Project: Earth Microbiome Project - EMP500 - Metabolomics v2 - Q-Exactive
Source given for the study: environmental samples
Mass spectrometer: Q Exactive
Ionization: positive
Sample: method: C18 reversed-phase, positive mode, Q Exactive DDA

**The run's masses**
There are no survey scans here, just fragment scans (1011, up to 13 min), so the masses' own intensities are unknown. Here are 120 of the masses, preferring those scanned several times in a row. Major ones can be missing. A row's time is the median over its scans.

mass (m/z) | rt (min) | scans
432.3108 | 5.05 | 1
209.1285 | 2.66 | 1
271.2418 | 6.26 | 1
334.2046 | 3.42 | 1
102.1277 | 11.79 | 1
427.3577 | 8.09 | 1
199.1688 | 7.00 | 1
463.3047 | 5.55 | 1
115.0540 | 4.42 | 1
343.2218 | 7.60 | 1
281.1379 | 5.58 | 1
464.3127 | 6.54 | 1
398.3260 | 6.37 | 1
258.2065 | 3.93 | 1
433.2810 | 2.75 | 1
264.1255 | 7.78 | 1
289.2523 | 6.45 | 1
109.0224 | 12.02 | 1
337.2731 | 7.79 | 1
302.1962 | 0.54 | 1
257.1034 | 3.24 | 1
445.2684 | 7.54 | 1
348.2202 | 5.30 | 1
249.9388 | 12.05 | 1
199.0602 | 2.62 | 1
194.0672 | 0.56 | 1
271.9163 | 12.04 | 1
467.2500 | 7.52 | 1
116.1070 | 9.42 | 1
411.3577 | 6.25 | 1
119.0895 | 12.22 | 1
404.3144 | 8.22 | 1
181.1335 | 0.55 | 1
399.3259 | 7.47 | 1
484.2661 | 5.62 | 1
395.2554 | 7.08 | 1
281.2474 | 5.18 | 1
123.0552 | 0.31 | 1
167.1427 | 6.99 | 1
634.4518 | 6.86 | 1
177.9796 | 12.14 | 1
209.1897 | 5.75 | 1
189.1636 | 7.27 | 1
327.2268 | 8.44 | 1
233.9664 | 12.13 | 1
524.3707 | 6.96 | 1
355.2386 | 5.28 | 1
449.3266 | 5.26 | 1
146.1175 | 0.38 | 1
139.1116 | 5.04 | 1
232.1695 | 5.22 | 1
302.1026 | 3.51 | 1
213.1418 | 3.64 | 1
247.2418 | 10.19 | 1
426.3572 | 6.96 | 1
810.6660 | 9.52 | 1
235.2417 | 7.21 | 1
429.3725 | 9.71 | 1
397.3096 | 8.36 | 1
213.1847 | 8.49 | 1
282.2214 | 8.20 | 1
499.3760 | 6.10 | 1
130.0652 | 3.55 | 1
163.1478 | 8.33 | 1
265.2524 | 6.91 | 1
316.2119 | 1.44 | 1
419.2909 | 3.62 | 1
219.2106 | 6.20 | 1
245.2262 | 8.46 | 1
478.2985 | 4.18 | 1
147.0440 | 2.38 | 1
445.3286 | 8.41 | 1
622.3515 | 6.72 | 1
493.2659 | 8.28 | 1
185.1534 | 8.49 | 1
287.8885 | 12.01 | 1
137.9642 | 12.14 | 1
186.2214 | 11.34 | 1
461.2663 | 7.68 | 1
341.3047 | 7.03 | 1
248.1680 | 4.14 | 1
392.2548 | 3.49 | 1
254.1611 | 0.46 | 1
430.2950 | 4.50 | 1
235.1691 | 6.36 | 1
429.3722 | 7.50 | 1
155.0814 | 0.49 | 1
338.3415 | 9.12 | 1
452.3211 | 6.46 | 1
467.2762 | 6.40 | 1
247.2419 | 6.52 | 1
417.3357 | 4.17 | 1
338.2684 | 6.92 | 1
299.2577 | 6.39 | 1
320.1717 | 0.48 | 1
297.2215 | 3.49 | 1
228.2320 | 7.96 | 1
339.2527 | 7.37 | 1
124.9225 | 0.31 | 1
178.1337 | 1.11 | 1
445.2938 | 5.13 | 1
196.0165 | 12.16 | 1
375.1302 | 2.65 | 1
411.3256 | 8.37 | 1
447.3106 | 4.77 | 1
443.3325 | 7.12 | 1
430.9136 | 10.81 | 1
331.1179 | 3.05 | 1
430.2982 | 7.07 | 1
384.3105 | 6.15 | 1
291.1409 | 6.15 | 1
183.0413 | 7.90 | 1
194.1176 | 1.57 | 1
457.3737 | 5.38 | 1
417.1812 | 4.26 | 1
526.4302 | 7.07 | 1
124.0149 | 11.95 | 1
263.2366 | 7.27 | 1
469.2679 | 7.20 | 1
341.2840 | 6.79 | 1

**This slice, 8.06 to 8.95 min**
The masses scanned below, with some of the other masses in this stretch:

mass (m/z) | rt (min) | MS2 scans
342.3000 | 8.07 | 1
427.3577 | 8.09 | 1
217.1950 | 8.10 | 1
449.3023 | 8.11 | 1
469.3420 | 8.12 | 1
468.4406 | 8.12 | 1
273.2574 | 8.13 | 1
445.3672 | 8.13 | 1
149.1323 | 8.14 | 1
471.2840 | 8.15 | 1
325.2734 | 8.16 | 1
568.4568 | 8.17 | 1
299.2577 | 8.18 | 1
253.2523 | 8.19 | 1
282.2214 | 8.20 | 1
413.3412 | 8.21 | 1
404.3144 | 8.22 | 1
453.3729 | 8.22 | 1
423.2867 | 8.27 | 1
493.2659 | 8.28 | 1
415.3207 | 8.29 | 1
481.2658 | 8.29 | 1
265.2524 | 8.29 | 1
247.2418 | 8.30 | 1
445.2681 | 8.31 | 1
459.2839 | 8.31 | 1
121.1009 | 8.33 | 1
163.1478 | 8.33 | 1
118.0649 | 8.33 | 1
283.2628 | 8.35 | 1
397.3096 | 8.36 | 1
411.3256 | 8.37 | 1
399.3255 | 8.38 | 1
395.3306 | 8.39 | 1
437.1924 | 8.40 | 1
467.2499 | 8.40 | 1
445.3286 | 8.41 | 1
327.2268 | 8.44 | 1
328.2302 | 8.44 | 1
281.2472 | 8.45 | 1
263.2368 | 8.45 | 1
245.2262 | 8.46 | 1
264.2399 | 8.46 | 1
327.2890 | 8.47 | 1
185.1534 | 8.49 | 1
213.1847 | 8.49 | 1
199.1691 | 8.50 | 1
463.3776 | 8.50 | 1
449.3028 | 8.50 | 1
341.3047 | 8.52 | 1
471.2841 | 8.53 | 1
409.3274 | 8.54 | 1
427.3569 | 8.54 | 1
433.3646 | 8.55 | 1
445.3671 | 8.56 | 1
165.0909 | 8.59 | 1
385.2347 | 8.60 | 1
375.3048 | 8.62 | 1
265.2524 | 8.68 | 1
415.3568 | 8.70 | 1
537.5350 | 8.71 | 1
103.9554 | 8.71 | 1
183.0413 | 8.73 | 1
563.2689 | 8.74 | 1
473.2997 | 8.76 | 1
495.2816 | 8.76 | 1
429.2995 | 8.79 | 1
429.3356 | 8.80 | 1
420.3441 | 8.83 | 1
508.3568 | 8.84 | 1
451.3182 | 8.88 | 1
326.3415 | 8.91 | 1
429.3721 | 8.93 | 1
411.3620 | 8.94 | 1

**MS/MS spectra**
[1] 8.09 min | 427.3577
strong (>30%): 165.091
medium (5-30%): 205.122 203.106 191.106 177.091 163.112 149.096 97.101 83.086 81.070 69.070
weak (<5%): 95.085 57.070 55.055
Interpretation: Likely formula C29H46O2 ([M+H]+, ion C29H47O2+).
Peak assignments:
55.055 = C4H7+
57.070 = C4H9+
69.070 = C5H9+
81.070 = C6H9+
83.086 = C6H11+
95.085 = C7H11+
97.101 = C7H13+
149.096 = C10H13O+
163.112 = C11H15O+
165.091 = C10H13O2+
177.091 = C11H13O2+
191.106 = C12H15O2+
203.106 = C13H15O2+
205.122 = C13H17O2+
Ranked candidates for C29H46O2 [M+H]+:
CC(C)=CCCC(C)=CCCC(C)CCCC1(C)CCc2c(C)c(O)c(C)c(C)c2O1, p=49%
not listed, p=51%

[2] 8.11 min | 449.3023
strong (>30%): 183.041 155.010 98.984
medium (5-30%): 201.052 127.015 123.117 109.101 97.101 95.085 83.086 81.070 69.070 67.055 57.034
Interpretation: Tentatively the lipid LPA O-20:2 (C23H45O6P, [M+H]+).
Peak assignments:
57.034 = C3H5O+
67.055 = C5H7+
69.070 = C5H9+
81.070 = C6H9+
83.086 = C6H11+
95.085 = C7H11+
97.101 = C7H13+
98.984 = H4O4P+
109.101 = C8H13+
123.117 = C9H15+
127.015 = C2H8O4P+
155.010 = C3H8O5P+
183.041 = C5H12O5P+
201.052 = C5H14O6P+

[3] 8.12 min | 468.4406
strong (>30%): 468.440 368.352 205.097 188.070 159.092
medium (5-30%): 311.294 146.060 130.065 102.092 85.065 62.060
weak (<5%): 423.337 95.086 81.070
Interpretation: Likely formula C29H57NO3 ([M+H]+, ion C29H58NO3+).

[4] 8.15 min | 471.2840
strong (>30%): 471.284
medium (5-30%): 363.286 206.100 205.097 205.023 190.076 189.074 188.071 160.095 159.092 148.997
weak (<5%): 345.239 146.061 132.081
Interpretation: Elutes with scan 2, and the two masses fit one molecule, C23H45O6P, as [M+H]+ there and [M+Na]+ here. The ion is then C23H45NaO6P+.

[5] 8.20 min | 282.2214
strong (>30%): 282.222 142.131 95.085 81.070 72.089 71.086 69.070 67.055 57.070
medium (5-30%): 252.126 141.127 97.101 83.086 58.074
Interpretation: Ion formula probably C20H28N+.
Peak assignments:
57.070 = C4H9+
67.055 = C5H7+
69.070 = C5H9+
71.086 = C5H11+
81.070 = C6H9+
83.086 = C6H11+
95.085 = C7H11+
97.101 = C7H13+
282.222 = precursor

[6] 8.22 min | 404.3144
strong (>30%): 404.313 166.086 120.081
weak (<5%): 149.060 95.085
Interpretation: [M+H]+ of C25H41NO3; probably Phe-C16:0, CCCCCCCCCCCCCCCC(=O)NC(Cc1ccccc1)C(=O)O or a near isomer.
Peak assignments:
120.081 = C8H10N+
166.086 = C9H12NO2+
404.313 = precursor

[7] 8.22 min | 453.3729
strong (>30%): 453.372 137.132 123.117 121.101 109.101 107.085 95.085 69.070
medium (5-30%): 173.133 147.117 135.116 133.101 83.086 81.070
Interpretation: The ion is C31H49O2+.
Peak assignments:
69.070 = C5H9+
81.070 = C6H9+
83.086 = C6H11+
95.085 = C7H11+
107.085 = C8H11+
109.101 = C8H13+
121.101 = C9H13+
123.117 = C9H15+
133.101 = C10H13+
135.116 = C10H15+
137.132 = C10H17+
147.117 = C11H15+
173.133 = C13H17+
453.372 = precursor

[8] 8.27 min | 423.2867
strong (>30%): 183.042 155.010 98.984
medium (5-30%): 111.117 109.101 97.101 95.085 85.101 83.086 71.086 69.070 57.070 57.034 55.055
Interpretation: Probably LPA O-18:1, C21H43O6P, as [M+H]+.
Peak assignments:
55.055 = C4H7+
57.034 = C3H5O+
57.070 = C4H9+
69.070 = C5H9+
71.086 = C5H11+
83.086 = C6H11+
85.101 = C6H13+
95.085 = C7H11+
97.101 = C7H13+
98.984 = H4O4P+
109.101 = C8H13+
111.117 = C8H15+
155.010 = C3H8O5P+
183.042 = C5H12O5P+

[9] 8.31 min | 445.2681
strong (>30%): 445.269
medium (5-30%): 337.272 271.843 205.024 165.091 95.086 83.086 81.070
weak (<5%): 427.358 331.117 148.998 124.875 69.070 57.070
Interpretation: Appears at about the same time as scan 8, and the two masses fit one molecule, C21H43O6P, as [M+H]+ there and [M+Na]+ here. Tentatively the lipid LPA O-18:1 (C21H43O6P, [M+Na]+). This ion alone may not settle the call.
Peak assignments:
57.070 = C4H9+
69.070 = C5H9+
81.070 = C6H9+
83.086 = C6H11+
95.086 = C7H11+
148.998 = C2H7NaO4P+
165.091 = C10H13O2+
205.024 = C5H11NaO5P+
337.272 = C19H38NaO3+
445.269 = precursor

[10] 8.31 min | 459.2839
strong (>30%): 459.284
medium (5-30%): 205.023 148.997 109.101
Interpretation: Likely formula C22H45O6P ([M+Na]+, ion C22H45NaO6P+). A better scan would help confirm this.
Peak assignments:
109.101 = C8H13+
148.997 = C2H7NaO4P+
205.023 = C5H11NaO5P+
459.284 = precursor
Ranked candidates for C22H45O6P [M+Na]+:
CCCCCCCCCCCCCCCCCC1OCC(COP(=O)(O)OC)O1 (in silico), p=15%
not listed, p=85%

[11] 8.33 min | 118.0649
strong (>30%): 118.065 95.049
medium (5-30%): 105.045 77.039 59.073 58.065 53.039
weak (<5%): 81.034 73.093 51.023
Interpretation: Ion formula probably C8H8N+.

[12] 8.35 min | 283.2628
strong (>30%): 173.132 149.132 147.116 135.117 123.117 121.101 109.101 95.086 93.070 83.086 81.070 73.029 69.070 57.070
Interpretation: Likely formula C18H34O2 ([M+H]+, ion C18H35O2+). Class: Fatty Acyls.
Peak assignments:
57.070 = C4H9+
69.070 = C5H9+
73.029 = C3H5O2+
81.070 = C6H9+
83.086 = C6H11+
93.070 = C7H9+
95.086 = C7H11+
109.101 = C8H13+
121.101 = C9H13+
123.117 = C9H15+
135.117 = C10H15+
147.116 = C11H15+
149.132 = C11H17+

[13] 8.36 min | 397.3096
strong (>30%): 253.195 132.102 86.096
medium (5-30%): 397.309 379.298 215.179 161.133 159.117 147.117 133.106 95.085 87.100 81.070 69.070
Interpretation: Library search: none. No formula scored well. Small ions: 161.133 C12H17+, 159.117 C12H15+, 147.117 C11H15+, 132.102 C6H14NO2+, 95.085 C7H11+, 86.096 C5H12N+, 81.070 C6H9+, 69.070 C5H9+.

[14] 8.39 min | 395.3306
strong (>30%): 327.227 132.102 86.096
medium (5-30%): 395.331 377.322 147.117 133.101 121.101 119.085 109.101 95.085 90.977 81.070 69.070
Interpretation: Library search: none. No formula scored well. Small ions: 147.117 C11H15+, 133.101 C10H13+, 132.102 C6H14NO2+, 121.101 C9H13+, 119.085 C9H11+, 109.101 C8H13+, 95.085 C7H11+, 86.096 C5H12N+, 81.070 C6H9+, 69.070 C5H9+.

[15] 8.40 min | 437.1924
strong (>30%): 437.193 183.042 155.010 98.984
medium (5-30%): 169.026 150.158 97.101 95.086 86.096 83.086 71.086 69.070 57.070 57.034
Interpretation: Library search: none. No formula scored well. Small ions: 97.101 C7H13+, 95.086 C7H11+, 86.096 C5H12N+, 83.086 C6H11+, 71.086 C5H11+, 69.070 C5H9+.

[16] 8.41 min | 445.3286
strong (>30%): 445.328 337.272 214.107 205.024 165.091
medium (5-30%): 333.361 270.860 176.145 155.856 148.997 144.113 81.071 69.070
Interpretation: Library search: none. No formula scored well. Small ions: 165.091 C10H13O2+, 144.113 C6H14N3O+, 69.070 C5H9+.

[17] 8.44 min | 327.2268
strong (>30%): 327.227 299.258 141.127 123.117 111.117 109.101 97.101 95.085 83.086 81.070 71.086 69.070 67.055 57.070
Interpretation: Elutes with scan 12, and together they fit one molecule, C18H34O2, as [M+H]+ there and [M+2Na-H]+ here. From this scan alone: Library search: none. Ranked ion formulas (unconfirmed): C17H31N2O4+ 0.24. Small ions: 141.127 C9H17O+, 123.117 C9H15+, 111.117 C8H15+, 109.101 C8H13+, 97.101 C7H13+, 95.085 C7H11+, 83.086 C6H11+, 81.070 C6H9+, 71.086 C5H11+, 69.070 C5H9+, 67.055 C5H7+, 57.070 C4H9+.

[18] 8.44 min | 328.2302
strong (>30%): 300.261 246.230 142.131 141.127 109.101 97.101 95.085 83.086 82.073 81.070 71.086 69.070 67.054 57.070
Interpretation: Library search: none. Ranked ion formulas (unconfirmed): C18H34NO2S+ 0.78. If right, neutral C18H33NO2S, [M+H]+. If C18H34NO2S+: fragment formulas: 141.127 C9H17O+, 109.101 C8H13+, 97.101 C7H13+, 95.085 C7H11+, 83.086 C6H11+, 81.070 C6H9+, 71.086 C5H11+, 69.070 C5H9+, 67.054 C5H7+, 57.070 C4H9+.

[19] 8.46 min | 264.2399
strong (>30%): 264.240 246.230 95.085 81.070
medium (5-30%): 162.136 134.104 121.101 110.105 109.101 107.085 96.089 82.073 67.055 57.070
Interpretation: The ion is C18H31O+. Class: Fatty Acyls. The selected precursor is its M+1 isotope peak.

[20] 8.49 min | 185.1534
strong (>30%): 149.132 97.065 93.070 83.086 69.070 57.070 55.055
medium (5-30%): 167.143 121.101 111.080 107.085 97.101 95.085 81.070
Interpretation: [M+H]+ of C11H20O2; probably delta-Undecalactone, CCCCCCC1CCCC(=O)O1 or a near isomer.
Peak assignments:
55.055 = C4H7+
57.070 = C4H9+
69.070 = C5H9+
81.070 = C6H9+
83.086 = C6H11+
93.070 = C7H9+
95.085 = C7H11+ (loss of C4H10O2)
97.065 = C6H9O+ (loss of C5H12O)
97.101 = C7H13+ (loss of C4H8O2)
107.085 = C8H11+
111.080 = C7H11O+ (loss of C4H10O)
121.101 = C9H13+
149.132 = C11H17+ (loss of 2 H2O)
167.143 = C11H19O+ (loss of H2O)
Ranked candidates:
delta-Undecalactone, CCCCCCC1CCCC(=O)O1 as [M+H]+, p=16%
11-hydroxyundecanoic acid, O=C(O)CCCCCCCCCCO as [M+H-H2O]+, p=6%
CCCCCCC1(C)CCC(=O)O1 as [M+H]+, p=4%
not listed, p=74%

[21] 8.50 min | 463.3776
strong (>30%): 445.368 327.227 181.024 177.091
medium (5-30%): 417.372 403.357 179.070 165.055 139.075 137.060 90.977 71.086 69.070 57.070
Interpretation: Ion formula probably C29H51O4+.
Peak assignments:
57.070 = C4H9+
69.070 = C5H9+
71.086 = C5H11+
137.060 = C8H9O2+
139.075 = C8H11O2+
165.055 = C9H9O3+
177.091 = C11H13O2+
179.070 = C10H11O3+
403.357 = C27H47O2+ (loss of C2H4O2)
417.372 = C28H49O2+ (loss of CH2O2)
445.368 = C29H49O3+ (loss of H2O)
Ranked candidates for C29H50O4 [M+H]+:
Alpha-Tocospiro A, CC(=O)C1(O)C(C)=C(C)C(=O)C12CCC(C)(CCCC(C)CCCC(C)CCCC(C)C)O2, p=11%
CC1=C(C)C(=O)C2(CCC(C)(O)CCCC(C)CCCC(C)CCCC(C)C)OC2(C)C1=O, p=8%
CC(=O)C12OC(C)(CCCC(C)CCCC(C)CCCC(C)C)CCC1(O)C(=O)C(C)=C2C, p=5%
CC1=C(CCC(C)(O)CCCC(C)CCCC(C)CCCC(C)C)C(=O)C2(C)OC2(C)C1=O, p=3%
not listed, p=73%

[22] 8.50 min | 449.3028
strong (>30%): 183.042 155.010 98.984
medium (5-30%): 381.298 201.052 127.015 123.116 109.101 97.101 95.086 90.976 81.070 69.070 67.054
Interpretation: Tentatively the lipid LPA O-20:2 (C23H45O6P, [M+H]+).
Peak assignments:
67.054 = C5H7+
69.070 = C5H9+
81.070 = C6H9+
95.086 = C7H11+
97.101 = C7H13+
98.984 = H4O4P+
109.101 = C8H13+
123.116 = C9H15+
127.015 = C2H8O4P+
155.010 = C3H8O5P+
183.042 = C5H12O5P+
201.052 = C5H14O6P+

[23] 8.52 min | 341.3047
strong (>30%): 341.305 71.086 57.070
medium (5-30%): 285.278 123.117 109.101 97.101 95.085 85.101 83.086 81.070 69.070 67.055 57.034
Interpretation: Tentatively the lipid MG 18:0 (C21H42O4, [M+H-H2O]+).
Peak assignments:
57.034 = C3H5O+
57.070 = C4H9+
67.055 = C5H7+
69.070 = C5H9+
71.086 = C5H11+
81.070 = C6H9+
83.086 = C6H11+
85.101 = C6H13+
95.085 = C7H11+
97.101 = C7H13+
109.101 = C8H13+
123.117 = C9H15+
285.278 = C18H37O2+ (loss of C3H4O)
341.305 = precursor

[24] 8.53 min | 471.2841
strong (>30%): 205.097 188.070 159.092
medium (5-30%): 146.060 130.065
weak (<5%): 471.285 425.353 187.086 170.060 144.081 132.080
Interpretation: Elutes with scan 22, and the two masses fit one molecule, C23H45O6P, as [M+H]+ there and [M+Na]+ here. That would make the ion C23H45NaO6P+.

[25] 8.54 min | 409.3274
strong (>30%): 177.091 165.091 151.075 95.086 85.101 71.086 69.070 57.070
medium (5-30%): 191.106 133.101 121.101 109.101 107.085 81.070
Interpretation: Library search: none. No formula scored well. Small ions: 165.091 C10H13O2+, 151.075 C9H11O2+, 133.101 C10H13+, 121.101 C9H13+, 109.101 C8H13+, 107.085 C8H11+, 95.086 C7H11+, 85.101 C6H13+, 81.070 C6H9+, 71.086 C5H11+, 69.070 C5H9+, 57.070 C4H9+.

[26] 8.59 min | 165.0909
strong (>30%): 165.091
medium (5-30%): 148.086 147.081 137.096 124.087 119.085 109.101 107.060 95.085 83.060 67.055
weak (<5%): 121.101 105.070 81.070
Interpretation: The ion is C10H13O2+.
Peak assignments:
67.055 = C5H7+ (loss of C5H6O2)
81.070 = C6H9+ (loss of C4H4O2)
95.085 = C7H11+ (loss of C3H2O2)
105.070 = C8H9+ (loss of C2H4O2)
109.101 = C8H13+ (loss of C2O2)
119.085 = C9H11+ (loss of CH2O2)
121.101 = C9H13+ (loss of CO2)
137.096 = C9H13O+ (loss of CO)
147.081 = C10H11O+ (loss of H2O)
165.091 = precursor

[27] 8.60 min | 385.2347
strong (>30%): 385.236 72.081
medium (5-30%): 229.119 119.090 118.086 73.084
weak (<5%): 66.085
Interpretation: Ion formula probably C22H34NaO4+. A better scan would help confirm this.

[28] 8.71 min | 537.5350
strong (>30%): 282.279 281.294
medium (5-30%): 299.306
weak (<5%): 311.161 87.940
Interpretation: [M+H]+ of C34H68N2O2; probably N-[2-(hexadecanoylamino)ethyl]hexadecanamide, CCCCCCCCCCCCCCCC(=O)NCCNC(=O)CCCCCCCCCCCCCCC or a near isomer. Class: Fatty Acyls.
Peak assignments:
281.294 = C18H37N2+
282.279 = C18H36NO+
299.306 = C18H39N2O+

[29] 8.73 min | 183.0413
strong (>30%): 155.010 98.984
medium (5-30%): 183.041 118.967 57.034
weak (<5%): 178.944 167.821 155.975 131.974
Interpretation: Likely formula C5H11O5P ([M+H]+, ion C5H12O5P+).
Peak assignments:
57.034 = C3H5O+
98.984 = H4O4P+ (loss of C5H8O)
155.010 = C3H8O5P+ (loss of C2H4)
183.041 = precursor
Ranked candidates for C5H11O5P [M+H]+:
ethyl oxiran-2-ylmethyl hydrogen phosphate, CCOP(=O)(O)OCC1CO1, p=18%
CCOP1(=O)OCC(CO)O1 (in silico), p=9%
CCOP1(=O)OCC(O)CO1 (in silico), p=3%
not listed, p=70%

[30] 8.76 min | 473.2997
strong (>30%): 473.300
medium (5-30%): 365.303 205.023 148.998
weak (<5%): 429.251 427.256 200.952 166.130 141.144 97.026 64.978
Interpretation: Likely formula C23H47O6P ([M+Na]+, ion C23H47NaO6P+).
Peak assignments:
97.026 = C3H6NaO2+
148.998 = C2H7NaO4P+
205.023 = C5H11NaO5P+
365.303 = C21H42NaO3+
473.300 = precursor

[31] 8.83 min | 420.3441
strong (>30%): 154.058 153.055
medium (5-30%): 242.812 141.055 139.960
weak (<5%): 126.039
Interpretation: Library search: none. No formula scored well. Small ions: 153.055 C8H9O3+, 141.055 C7H9O3+.

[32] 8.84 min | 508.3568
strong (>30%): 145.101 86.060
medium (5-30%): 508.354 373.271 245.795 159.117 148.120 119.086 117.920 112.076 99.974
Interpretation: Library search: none. No formula scored well. Small ions: 159.117 C12H15+, 145.101 C11H13+, 119.086 C9H11+, 112.076 C6H10NO+, 86.060 C4H8NO+.

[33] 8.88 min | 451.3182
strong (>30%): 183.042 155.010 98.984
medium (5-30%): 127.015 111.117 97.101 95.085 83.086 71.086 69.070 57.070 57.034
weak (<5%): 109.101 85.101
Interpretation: The ion is C28H44NaO3+. This ion alone may not settle the call.
Peak assignments:
57.034 = C3H5O+
57.070 = C4H9+
69.070 = C5H9+
71.086 = C5H11+
83.086 = C6H11+
85.101 = C6H13+
95.085 = C7H11+
97.101 = C7H13+
109.101 = C8H13+
111.117 = C8H15+
127.015 = C7H4NaO+
183.042 = C10H8NaO2+

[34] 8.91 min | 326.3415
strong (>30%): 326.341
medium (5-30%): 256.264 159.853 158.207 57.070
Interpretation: The ion is C21H44NO+.
Peak assignments:
57.070 = C4H9+
256.264 = C16H34NO+ (loss of C5H10)
326.341 = precursor
Ranked candidates for C21H43NO [M+H]+:
N-pentan-3-ylhexadecanamide, CCCCCCCCCCCCCCCC(=O)NC(CC)CC, p=11%
N-(3-methylbutan-2-yl)hexadecanamide, CCCCCCCCCCCCCCCC(=O)NC(C)C(C)C, p=5%
not listed, p=84%

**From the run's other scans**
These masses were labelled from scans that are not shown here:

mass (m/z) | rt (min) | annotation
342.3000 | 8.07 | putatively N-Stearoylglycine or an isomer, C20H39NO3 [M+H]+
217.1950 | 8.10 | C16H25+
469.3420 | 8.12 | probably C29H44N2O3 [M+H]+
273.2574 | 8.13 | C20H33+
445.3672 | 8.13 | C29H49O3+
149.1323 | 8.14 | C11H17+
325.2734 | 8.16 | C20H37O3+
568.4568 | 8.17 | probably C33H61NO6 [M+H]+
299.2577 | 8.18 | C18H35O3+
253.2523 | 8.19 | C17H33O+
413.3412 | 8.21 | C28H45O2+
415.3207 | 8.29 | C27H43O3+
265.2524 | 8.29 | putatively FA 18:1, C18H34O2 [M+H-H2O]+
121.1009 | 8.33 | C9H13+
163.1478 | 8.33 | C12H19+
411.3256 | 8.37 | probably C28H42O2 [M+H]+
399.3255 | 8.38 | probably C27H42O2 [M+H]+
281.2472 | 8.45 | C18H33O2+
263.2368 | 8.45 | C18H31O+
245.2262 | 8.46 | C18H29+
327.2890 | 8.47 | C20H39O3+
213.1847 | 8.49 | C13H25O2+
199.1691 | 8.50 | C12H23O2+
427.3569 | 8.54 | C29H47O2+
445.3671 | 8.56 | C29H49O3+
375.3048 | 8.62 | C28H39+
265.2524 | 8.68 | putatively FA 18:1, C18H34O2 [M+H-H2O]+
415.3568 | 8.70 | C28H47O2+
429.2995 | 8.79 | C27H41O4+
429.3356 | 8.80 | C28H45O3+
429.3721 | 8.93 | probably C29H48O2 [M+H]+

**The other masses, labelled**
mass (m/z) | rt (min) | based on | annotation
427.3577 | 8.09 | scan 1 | probably C29H46O2 [M+H]+
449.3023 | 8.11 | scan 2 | tentatively LPA O-20:2, C23H45O6P [M+H]+
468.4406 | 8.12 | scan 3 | probably C29H57NO3 [M+H]+
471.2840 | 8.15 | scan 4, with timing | probably [M+Na]+ of the molecule that gives 449.3023 (tentatively LPA O-20:2)
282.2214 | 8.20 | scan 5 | tentatively C20H28N+
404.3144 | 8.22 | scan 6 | likely Phe-C16:0 or an isomer, C25H41NO3 [M+H]+
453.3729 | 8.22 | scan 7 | C31H49O2+
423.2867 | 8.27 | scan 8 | likely LPA O-18:1, C21H43O6P [M+H]+
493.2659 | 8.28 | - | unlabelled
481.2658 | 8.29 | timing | probably [M+2Na-H]+ of the molecule that gives 459.2839 (C22H45O6P)
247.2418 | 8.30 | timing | probably [M+H-2H2O]+ of the molecule that gives 265.2524 (putatively FA 18:1)
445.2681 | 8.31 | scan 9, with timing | probably [M+Na]+ of the molecule that gives 423.2867 (likely LPA O-18:1)
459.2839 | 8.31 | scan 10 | probably C22H45O6P [M+Na]+
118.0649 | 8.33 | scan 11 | tentatively C8H8N+
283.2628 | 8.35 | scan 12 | probably C18H34O2 [M+H]+
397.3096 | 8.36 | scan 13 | unlabelled
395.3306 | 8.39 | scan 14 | unlabelled
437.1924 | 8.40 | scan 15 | unlabelled
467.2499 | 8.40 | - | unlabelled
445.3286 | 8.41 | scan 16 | unlabelled
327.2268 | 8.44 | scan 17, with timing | probably [M+2Na-H]+ of the molecule that gives 283.2628 (C18H34O2)
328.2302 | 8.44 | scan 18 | unlabelled
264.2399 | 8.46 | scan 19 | perhaps an isotope peak of C18H31O+
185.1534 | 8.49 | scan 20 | likely delta-Undecalactone or an isomer, C11H20O2 [M+H]+
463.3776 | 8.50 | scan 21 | tentatively C29H51O4+
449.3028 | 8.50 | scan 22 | tentatively LPA O-20:2, C23H45O6P [M+H]+
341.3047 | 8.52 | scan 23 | tentatively MG 18:0, C21H42O4 [M+H-H2O]+
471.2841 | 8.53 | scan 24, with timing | probably [M+Na]+ of the molecule that gives 449.3028 (tentatively LPA O-20:2)
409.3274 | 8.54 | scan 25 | unlabelled
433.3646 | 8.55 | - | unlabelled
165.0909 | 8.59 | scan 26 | C10H13O2+
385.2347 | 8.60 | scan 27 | tentatively C22H34NaO4+
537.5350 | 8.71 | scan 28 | likely N-[2-(hexadecanoylamino)ethyl]hexadecanamide or an isomer, C34H68N2O2 [M+H]+, usually a lab contaminant
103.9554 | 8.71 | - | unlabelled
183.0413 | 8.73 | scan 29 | probably C5H11O5P [M+H]+
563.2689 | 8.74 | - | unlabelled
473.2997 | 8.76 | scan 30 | probably C23H47O6P [M+Na]+
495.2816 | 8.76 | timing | probably [M+2Na-H]+ of the molecule that gives 473.2997 (C23H47O6P)
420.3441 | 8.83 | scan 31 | unlabelled
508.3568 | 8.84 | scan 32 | unlabelled
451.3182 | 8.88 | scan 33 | probably C28H44NaO3+
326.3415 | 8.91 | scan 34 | C21H44NO+
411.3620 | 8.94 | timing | probably [M+H-H2O]+ of the molecule that gives 429.3721 (C29H48O2)

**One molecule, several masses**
- At 8.11 min, 2 masses probably come from one molecule, tentatively LPA O-20:2 (C23H45O6P): 449.3023 [M+H]+ and 471.2840 [M+Na]+.
- At 8.27 min, 2 masses probably come from one molecule, likely LPA O-18:1 (C21H43O6P): 423.2867 [M+H]+ and 445.2681 [M+Na]+.
- At 8.29 min, 2 masses probably come from one molecule, putatively FA 18:1 (C18H34O2): 265.2524 [M+H-H2O]+ and 247.2418 [M+H-2H2O]+.
- At 8.31 min, 2 masses probably come from one molecule, C22H45O6P: 459.2839 [M+Na]+ and 481.2658 [M+2Na-H]+.
- At 8.35 min, 2 masses probably come from one molecule, C18H34O2: 283.2628 [M+H]+ and 327.2268 [M+2Na-H]+.
- At 8.50 min, 2 masses probably come from one molecule, tentatively LPA O-20:2 (C23H45O6P): 449.3028 [M+H]+ and 471.2841 [M+Na]+.
- At 8.76 min, 2 masses probably come from one molecule, C23H47O6P: 473.2997 [M+Na]+ and 495.2816 [M+2Na-H]+.
- At 8.93 min, 2 masses probably come from one molecule, C29H48O2: 429.3721 [M+H]+ and 411.3620 [M+H-H2O]+.